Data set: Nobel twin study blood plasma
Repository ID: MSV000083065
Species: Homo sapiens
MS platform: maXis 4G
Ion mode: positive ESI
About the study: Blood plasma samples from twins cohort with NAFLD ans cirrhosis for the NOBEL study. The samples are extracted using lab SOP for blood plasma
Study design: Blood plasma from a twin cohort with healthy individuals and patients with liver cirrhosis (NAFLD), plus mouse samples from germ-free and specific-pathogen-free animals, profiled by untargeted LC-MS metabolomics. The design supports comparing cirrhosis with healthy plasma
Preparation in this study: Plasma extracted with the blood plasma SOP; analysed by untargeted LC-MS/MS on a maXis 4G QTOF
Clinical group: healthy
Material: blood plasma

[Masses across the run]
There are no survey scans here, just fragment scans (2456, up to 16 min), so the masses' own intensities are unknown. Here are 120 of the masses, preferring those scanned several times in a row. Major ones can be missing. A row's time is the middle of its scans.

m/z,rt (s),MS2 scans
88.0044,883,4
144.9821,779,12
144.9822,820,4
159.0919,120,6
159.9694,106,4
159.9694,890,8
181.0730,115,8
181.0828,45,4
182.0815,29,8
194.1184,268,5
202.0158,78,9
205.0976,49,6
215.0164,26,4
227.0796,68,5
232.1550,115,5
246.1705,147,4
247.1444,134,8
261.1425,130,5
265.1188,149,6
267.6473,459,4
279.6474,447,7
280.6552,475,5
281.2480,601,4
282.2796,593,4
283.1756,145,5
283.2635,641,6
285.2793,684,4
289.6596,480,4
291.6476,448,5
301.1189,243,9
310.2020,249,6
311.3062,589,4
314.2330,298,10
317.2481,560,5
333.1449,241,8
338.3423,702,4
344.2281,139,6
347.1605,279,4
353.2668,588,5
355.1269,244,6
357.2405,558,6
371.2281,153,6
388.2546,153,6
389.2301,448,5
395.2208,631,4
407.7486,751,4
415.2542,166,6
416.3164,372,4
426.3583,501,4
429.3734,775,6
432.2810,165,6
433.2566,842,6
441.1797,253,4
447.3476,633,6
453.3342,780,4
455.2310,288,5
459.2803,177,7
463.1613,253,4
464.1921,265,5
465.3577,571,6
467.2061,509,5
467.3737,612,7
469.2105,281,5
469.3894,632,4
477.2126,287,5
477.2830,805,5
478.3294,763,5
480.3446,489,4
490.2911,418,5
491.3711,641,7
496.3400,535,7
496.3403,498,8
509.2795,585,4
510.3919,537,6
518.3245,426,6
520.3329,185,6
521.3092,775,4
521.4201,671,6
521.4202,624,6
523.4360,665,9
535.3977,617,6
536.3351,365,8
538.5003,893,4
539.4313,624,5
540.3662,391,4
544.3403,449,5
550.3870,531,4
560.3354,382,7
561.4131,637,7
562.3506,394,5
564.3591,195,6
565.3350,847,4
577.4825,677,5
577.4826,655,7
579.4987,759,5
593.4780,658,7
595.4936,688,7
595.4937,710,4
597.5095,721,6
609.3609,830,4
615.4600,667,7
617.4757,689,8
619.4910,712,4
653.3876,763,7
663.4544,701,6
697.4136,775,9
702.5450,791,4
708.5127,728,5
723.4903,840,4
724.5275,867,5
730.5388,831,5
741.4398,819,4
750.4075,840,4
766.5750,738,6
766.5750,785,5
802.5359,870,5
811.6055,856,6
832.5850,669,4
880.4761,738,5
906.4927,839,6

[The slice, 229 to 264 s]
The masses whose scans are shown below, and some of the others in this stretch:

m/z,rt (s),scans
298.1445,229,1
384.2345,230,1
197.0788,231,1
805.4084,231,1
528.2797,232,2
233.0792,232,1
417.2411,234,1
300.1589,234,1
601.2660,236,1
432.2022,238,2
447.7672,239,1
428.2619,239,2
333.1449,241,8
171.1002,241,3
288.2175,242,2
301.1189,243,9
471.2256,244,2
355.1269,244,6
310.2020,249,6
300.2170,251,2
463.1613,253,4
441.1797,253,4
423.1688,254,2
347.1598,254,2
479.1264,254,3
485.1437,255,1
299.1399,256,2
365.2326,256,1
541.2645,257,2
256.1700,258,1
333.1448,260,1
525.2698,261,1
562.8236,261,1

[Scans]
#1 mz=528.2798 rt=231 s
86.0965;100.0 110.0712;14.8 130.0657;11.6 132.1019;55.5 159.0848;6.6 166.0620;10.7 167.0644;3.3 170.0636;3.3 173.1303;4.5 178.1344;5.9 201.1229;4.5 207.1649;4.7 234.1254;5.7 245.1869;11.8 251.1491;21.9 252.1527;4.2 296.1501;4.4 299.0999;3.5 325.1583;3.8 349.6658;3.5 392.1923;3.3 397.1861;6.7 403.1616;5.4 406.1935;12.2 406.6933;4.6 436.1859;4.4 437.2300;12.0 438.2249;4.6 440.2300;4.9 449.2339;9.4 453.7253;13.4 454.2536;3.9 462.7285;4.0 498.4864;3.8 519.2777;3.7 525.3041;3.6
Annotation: Fragments with one fitting formula: 132.1019 C6H14NO2+, 130.0657 C9H8N+, 110.0712 C5H8N3+, 86.0965 C5H12N+. Commonly read as 86.0965 (leucine or isoleucine immonium), though other structures fit.

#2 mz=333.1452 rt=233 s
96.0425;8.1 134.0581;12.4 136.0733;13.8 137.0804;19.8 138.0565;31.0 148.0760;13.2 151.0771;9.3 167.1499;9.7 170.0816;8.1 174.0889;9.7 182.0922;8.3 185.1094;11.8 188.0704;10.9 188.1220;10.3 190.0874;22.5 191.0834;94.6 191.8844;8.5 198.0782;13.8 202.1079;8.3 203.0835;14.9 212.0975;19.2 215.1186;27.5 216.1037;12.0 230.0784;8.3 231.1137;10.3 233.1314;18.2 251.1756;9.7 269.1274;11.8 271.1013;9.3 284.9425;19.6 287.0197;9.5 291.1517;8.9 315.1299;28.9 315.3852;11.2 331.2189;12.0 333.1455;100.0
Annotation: Tentative composition C17H21N2O5+. A better scan would help confirm this.

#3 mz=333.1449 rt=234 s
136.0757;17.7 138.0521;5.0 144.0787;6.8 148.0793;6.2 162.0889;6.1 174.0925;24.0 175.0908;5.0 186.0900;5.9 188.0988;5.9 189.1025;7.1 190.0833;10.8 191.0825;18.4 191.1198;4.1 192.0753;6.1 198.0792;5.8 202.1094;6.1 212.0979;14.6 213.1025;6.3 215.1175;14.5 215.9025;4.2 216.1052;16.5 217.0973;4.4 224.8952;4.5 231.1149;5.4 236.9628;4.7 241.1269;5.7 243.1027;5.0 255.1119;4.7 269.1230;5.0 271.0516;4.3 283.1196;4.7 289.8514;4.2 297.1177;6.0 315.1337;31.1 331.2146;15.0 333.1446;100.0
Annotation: C17H21N2O5+; most likely C17H20N2O5 as [M+H]+. No structure assigned. A better scan would help confirm this.
Peak formulas, by exact mass:
- 136.0757 = C8H10NO+
- 174.0925 = C11H12NO+
- 189.1025 = C11H13N2O+
- 191.0825 = C10H11N2O2+
- 198.0792 = C12H10N2O+•
- 202.1094 = C12H14N2O+•
- 215.1175 = C13H15N2O+
- 217.0973 = C12H13N2O2+
- 243.1027 = C15H15O3+ (loss of C2H6N2O2)
- 315.1337 = C17H19N2O4+ (loss of H2O)
- 333.1446 = C17H21N2O5+ (precursor)

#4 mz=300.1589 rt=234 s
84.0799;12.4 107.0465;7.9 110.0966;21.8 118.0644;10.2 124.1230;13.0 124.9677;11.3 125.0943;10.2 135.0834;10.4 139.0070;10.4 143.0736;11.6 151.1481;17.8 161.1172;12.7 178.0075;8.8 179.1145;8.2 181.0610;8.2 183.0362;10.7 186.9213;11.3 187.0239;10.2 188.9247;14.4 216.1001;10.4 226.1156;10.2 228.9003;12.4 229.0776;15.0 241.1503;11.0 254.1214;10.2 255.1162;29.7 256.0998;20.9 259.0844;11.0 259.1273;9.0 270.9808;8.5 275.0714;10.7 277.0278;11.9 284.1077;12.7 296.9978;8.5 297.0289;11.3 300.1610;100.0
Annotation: Tentative composition C18H22NO3+. A better scan would help confirm this. Some main peaks are unassigned, so the spectrum may be mixed.

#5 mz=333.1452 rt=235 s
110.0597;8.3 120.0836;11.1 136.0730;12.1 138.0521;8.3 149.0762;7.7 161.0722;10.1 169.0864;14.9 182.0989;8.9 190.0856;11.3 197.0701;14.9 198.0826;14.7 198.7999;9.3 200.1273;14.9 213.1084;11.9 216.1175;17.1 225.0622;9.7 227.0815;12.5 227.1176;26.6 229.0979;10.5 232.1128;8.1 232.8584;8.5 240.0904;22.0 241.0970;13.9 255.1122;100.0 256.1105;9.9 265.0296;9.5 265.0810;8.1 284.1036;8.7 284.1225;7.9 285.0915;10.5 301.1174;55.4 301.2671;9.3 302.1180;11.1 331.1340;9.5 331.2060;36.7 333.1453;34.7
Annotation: Tentative composition C17H21N2O5+. A better scan would help confirm this.
Peak formulas, by exact mass:
- 110.0597 = C6H8NO+
- 169.0864 = C9H13O3+
- 190.0856 = C11H12NO2+
- 227.0815 = C13H11N2O2+
- 227.1176 = C14H15N2O+
- 229.0979 = C13H13N2O2+
- 240.0904 = C14H12N2O2+•
- 241.0970 = C14H13N2O2+ (loss of C3H8O3)
- 255.1122 = C15H15N2O2+ (loss of C2H6O3)
- 301.1174 = C16H17N2O4+ (loss of CH4O)
- 333.1453 = C17H21N2O5+ (precursor)

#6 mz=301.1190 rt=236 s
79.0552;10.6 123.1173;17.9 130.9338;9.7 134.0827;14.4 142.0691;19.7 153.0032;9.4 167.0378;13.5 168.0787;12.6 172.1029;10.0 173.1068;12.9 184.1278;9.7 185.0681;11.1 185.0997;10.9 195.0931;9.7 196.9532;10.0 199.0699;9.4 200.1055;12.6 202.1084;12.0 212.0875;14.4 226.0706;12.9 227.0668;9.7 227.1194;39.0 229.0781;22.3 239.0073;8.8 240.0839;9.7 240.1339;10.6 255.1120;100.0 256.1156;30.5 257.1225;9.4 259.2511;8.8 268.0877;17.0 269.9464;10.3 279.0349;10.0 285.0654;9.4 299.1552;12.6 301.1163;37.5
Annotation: Tentative composition C16H17N2O4+.

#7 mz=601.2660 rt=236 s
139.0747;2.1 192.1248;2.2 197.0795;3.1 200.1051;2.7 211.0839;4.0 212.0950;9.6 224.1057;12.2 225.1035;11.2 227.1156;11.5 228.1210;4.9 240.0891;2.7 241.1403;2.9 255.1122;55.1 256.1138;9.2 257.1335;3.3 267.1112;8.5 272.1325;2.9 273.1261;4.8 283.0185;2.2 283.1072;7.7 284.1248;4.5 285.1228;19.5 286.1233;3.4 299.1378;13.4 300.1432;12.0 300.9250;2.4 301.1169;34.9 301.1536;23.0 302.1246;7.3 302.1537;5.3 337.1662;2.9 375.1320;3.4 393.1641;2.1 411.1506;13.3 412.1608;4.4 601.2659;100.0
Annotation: C33H37N4O7+; most likely C33H36N4O7 as [M+H]+. No structure assigned. Class: Tetrapyrroles and derivatives.
Peak formulas, by exact mass:
- 212.0950 = C13H12N2O+•
- 224.1057 = C13H12N4+•
- 227.1156 = C11H17NO4+•
- 241.1403 = C8H21N2O6+
- 255.1122 = C15H15N2O2+
- 257.1335 = C20H17+
- 267.1112 = C13H17NO5+•
- 283.1072 = C16H15N2O3+
- 284.1248 = C12H18N3O5+
- 285.1228 = C16H17N2O3+
- 299.1378 = C14H21NO6+•
- 300.1432 = C12H20N4O5+•
- 301.1169 = C13H19NO7+•
- 302.1246 = C13H20NO7+
- 302.1537 = C21H20NO+
- 601.2659 = C33H37N4O7+ (precursor)

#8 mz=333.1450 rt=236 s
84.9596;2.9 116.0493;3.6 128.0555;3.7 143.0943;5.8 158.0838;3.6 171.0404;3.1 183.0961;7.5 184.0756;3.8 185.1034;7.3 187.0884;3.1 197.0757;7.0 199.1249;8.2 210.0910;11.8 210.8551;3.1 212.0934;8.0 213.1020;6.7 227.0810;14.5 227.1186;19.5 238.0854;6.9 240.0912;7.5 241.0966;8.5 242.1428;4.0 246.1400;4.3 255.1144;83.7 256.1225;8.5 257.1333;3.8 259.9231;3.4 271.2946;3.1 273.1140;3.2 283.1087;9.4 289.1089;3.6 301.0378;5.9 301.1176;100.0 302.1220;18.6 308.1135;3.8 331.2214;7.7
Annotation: Tentative composition C17H21N2O5+. A better scan would help confirm this.
Peak formulas, by exact mass:
- 210.0910 = C14H12NO+
- 213.1020 = C13H13N2O+
- 227.0810 = C13H11N2O2+
- 227.1186 = C14H15N2O+
- 241.0966 = C14H13N2O2+ (loss of C3H8O3)
- 283.1087 = C16H15N2O3+
- 301.1176 = C16H17N2O4+ (loss of CH4O)

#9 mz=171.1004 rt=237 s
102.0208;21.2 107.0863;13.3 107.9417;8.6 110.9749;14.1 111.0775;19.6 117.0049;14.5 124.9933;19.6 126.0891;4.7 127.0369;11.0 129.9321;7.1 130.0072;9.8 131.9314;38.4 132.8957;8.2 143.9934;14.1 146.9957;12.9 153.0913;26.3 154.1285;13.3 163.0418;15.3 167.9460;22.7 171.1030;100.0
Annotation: Fragments with one fitting formula: 153.0913 C9H13O2+, 107.0863 C8H11+.

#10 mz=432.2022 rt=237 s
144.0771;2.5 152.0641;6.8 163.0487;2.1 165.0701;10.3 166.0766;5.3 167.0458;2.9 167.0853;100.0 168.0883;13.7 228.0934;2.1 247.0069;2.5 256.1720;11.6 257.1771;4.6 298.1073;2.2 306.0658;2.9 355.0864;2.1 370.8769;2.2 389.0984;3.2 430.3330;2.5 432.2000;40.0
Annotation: Tentative composition C23H30NO7+. A better scan would help confirm this.
Peak formulas, by exact mass:
- 165.0701 = C13H9+
- 167.0853 = C13H11+
- 432.2000 = C23H30NO7+ (precursor)

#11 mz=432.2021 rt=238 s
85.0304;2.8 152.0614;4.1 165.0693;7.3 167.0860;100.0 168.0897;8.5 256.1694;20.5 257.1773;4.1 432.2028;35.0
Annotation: [M]+ of Diphenhydramine N-glucuronide (C23H30NO7); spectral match. C[N+](C)(CCOC(c1ccccc1)c1ccccc1)C1OC(C(=O)O)C(O)C(O)C1O.
Peak formulas, by exact mass:
- 165.0693 = C13H9+
- 167.0860 = C13H11+ (piece *C(c1ccccc1)c1ccccc1)
- 256.1694 = C17H22NO+
- 432.2028 = C23H30NO7+ (precursor)

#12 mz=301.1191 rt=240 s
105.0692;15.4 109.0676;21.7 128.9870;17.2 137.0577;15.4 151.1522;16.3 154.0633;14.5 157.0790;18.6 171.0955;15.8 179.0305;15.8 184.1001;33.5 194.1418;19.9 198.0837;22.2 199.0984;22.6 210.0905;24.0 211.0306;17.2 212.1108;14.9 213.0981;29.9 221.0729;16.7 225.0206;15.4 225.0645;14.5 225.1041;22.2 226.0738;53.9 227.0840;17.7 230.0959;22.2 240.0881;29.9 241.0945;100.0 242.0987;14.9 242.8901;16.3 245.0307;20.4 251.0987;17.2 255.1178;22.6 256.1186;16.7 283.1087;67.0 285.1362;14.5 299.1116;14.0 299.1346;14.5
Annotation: Tentative composition C16H17N2O4+. Some main peaks are unassigned, so the spectrum may be mixed.

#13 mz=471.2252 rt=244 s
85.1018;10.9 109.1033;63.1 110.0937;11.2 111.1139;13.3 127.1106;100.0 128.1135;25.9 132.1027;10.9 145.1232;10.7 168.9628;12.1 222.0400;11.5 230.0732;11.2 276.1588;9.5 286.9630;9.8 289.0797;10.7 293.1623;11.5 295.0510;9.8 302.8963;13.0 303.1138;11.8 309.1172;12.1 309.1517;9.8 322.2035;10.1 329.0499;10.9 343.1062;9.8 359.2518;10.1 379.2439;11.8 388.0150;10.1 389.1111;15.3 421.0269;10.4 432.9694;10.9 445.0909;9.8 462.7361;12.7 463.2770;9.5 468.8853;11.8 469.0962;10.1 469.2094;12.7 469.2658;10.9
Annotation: Fragments with one fitting formula: 132.1027 C6H14NO2+, 85.1018 C6H13+.

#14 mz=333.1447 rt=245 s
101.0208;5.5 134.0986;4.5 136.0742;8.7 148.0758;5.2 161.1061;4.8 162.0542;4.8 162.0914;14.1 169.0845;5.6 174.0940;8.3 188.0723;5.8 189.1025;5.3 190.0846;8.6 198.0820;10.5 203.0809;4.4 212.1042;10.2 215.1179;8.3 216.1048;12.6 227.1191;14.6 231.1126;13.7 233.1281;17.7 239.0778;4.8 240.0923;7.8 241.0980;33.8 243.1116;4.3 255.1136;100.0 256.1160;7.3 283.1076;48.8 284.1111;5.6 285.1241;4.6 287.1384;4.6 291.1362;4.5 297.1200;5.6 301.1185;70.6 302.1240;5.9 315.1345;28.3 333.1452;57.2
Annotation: C17H21N2O5+; most likely C17H20N2O5 as [M+H]+. No structure assigned.
Peak formulas, by exact mass:
- 148.0758 = C9H10NO+
- 162.0542 = C9H8NO2+
- 162.0914 = C10H12NO+
- 189.1025 = C11H13N2O+
- 203.0809 = C11H11N2O2+
- 212.1042 = C11H16O4+•
- 215.1179 = C13H15N2O+
- 227.1191 = C14H15N2O+
- 231.1126 = C13H15N2O2+
- 233.1281 = C13H17N2O2+
- 241.0980 = C14H13N2O2+ (loss of C3H8O3)
- 255.1136 = C15H15N2O2+ (loss of C2H6O3)
- 283.1076 = C16H15N2O3+
- 285.1241 = C16H17N2O3+ (loss of CH4O2)
- 287.1384 = C16H19N2O3+ (loss of CH2O2)
- 301.1185 = C16H17N2O4+ (loss of CH4O)
- 315.1345 = C17H19N2O4+ (loss of H2O)
- 333.1452 = C17H21N2O5+ (precursor)

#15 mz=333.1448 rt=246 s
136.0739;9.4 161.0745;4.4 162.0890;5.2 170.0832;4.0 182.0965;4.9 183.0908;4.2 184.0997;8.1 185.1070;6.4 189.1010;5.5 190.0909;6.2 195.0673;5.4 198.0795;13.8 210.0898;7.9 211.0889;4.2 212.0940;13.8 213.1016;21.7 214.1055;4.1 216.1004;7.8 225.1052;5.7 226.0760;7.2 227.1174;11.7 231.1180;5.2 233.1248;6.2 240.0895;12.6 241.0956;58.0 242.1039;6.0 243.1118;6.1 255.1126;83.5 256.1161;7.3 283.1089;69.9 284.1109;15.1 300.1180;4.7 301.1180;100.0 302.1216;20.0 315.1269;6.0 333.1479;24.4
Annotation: C17H21N2O5+; most likely C17H20N2O5 as [M+H]+. No structure assigned.
Peak formulas, by exact mass:
- 182.0965 = C13H12N+
- 185.1070 = C12H13N2+
- 198.0795 = C12H10N2O+•
- 212.0940 = C13H12N2O+•
- 213.1016 = C13H13N2O+
- 227.1174 = C14H15N2O+
- 240.0895 = C14H12N2O2+•
- 241.0956 = C11H15NO5+•
- 255.1126 = C15H15N2O2+ (loss of C2H6O3)
- 283.1089 = C16H15N2O3+
- 301.1180 = C16H17N2O4+ (loss of CH4O)
- 333.1479 = C17H21N2O5+ (precursor)

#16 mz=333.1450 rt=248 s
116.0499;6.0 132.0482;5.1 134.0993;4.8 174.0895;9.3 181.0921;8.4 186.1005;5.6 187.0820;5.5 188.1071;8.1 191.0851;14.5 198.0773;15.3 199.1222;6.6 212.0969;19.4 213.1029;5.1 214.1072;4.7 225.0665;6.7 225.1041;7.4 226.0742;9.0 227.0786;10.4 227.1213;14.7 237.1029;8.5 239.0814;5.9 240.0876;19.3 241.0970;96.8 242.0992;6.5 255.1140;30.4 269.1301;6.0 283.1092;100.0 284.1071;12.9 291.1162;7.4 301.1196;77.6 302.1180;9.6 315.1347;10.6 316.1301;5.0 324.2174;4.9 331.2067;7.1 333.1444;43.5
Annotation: C17H21N2O5+; most likely C17H20N2O5 as [M+H]+. No structure assigned.
Peak formulas, by exact mass:
- 116.0499 = C8H6N+
- 188.1071 = C12H14NO+
- 191.0851 = C15H11+
- 214.1072 = C10H16NO4+
- 227.0786 = C10H13NO5+•
- 237.1029 = C15H13N2O+
- 239.0814 = C14H11N2O2+
- 240.0876 = C11H14NO5+ (loss of C6H7N)
- 241.0970 = C14H13N2O2+ (loss of C3H8O3)
- 255.1140 = C15H15N2O2+ (loss of C2H6O3)
- 283.1092 = C16H15N2O3+
- 301.1196 = C16H17N2O4+ (loss of CH4O)
- 315.1347 = C17H19N2O4+ (loss of H2O)
- 333.1444 = C17H21N2O5+ (precursor)

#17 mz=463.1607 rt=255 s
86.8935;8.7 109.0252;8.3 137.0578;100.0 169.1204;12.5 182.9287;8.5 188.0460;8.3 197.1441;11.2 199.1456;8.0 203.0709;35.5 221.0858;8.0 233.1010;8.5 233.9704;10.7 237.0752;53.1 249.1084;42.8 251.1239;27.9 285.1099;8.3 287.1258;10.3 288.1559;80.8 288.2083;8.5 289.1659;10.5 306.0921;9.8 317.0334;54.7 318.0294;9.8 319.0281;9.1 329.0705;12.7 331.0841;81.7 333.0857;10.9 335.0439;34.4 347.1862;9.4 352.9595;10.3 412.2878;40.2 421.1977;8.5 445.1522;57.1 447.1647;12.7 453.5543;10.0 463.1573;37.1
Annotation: Unassigned.

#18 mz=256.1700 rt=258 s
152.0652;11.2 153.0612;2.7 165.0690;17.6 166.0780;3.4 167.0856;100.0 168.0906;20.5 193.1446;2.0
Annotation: Formula candidates: C17H22NO+ 0.21.

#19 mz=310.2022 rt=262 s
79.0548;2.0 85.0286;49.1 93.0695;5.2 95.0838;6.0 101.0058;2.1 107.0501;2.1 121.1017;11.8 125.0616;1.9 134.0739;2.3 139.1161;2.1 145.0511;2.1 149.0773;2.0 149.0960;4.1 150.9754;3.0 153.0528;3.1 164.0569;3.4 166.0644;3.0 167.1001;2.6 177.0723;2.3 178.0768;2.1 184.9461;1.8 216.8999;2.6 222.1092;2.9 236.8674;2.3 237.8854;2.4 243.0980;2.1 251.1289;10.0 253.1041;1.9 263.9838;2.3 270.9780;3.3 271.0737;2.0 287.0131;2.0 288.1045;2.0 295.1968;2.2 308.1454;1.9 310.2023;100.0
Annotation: The ion is C17H28NO4+. Class: Fatty Acyls.
Peak formulas, by exact mass:
- 79.0548 = C6H7+
- 85.0286 = C4H5O2+
- 93.0695 = C7H9+
- 107.0501 = C7H7O+
- 121.1017 = C9H13+
- 149.0960 = C10H13O+
- 166.0644 = C12H8N+
- 251.1289 = C14H19O4+ (loss of C3H9N)
- 310.2023 = C17H28NO4+ (precursor)

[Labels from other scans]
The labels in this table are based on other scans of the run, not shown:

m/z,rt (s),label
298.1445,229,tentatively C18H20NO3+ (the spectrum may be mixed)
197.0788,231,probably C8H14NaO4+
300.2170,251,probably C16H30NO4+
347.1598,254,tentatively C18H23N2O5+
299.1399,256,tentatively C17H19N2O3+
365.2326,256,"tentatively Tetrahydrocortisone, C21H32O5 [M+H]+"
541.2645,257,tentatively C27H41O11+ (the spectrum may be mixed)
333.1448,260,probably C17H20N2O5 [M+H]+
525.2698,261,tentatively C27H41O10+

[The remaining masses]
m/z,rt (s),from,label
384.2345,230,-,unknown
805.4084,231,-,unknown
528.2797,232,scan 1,unknown
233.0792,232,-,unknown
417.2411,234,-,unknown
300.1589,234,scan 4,tentatively C18H22NO3+ (the spectrum may be mixed)
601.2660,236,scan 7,probably C33H36N4O7 [M+H]+
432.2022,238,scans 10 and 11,"putatively Diphenhydramine N-glucuronide, C23H30NO7 [M]+"
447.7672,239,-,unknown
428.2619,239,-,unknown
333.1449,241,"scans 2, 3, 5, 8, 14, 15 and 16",probably C17H20N2O5 [M+H]+
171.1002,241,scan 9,unknown
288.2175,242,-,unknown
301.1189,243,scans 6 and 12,tentatively C16H17N2O4+
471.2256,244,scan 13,unknown
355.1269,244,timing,probably [M+Na]+ of the molecule that gives 333.1449 (C17H20N2O5)
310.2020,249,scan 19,C17H28NO4+
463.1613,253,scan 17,unknown
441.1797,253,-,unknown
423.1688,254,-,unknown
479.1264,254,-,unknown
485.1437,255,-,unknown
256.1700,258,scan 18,unknown
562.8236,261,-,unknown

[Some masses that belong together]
- At 241 s, 2 masses probably come from one molecule, C17H20N2O5: 333.1449 [M+H]+ and 355.1269 [M+Na]+.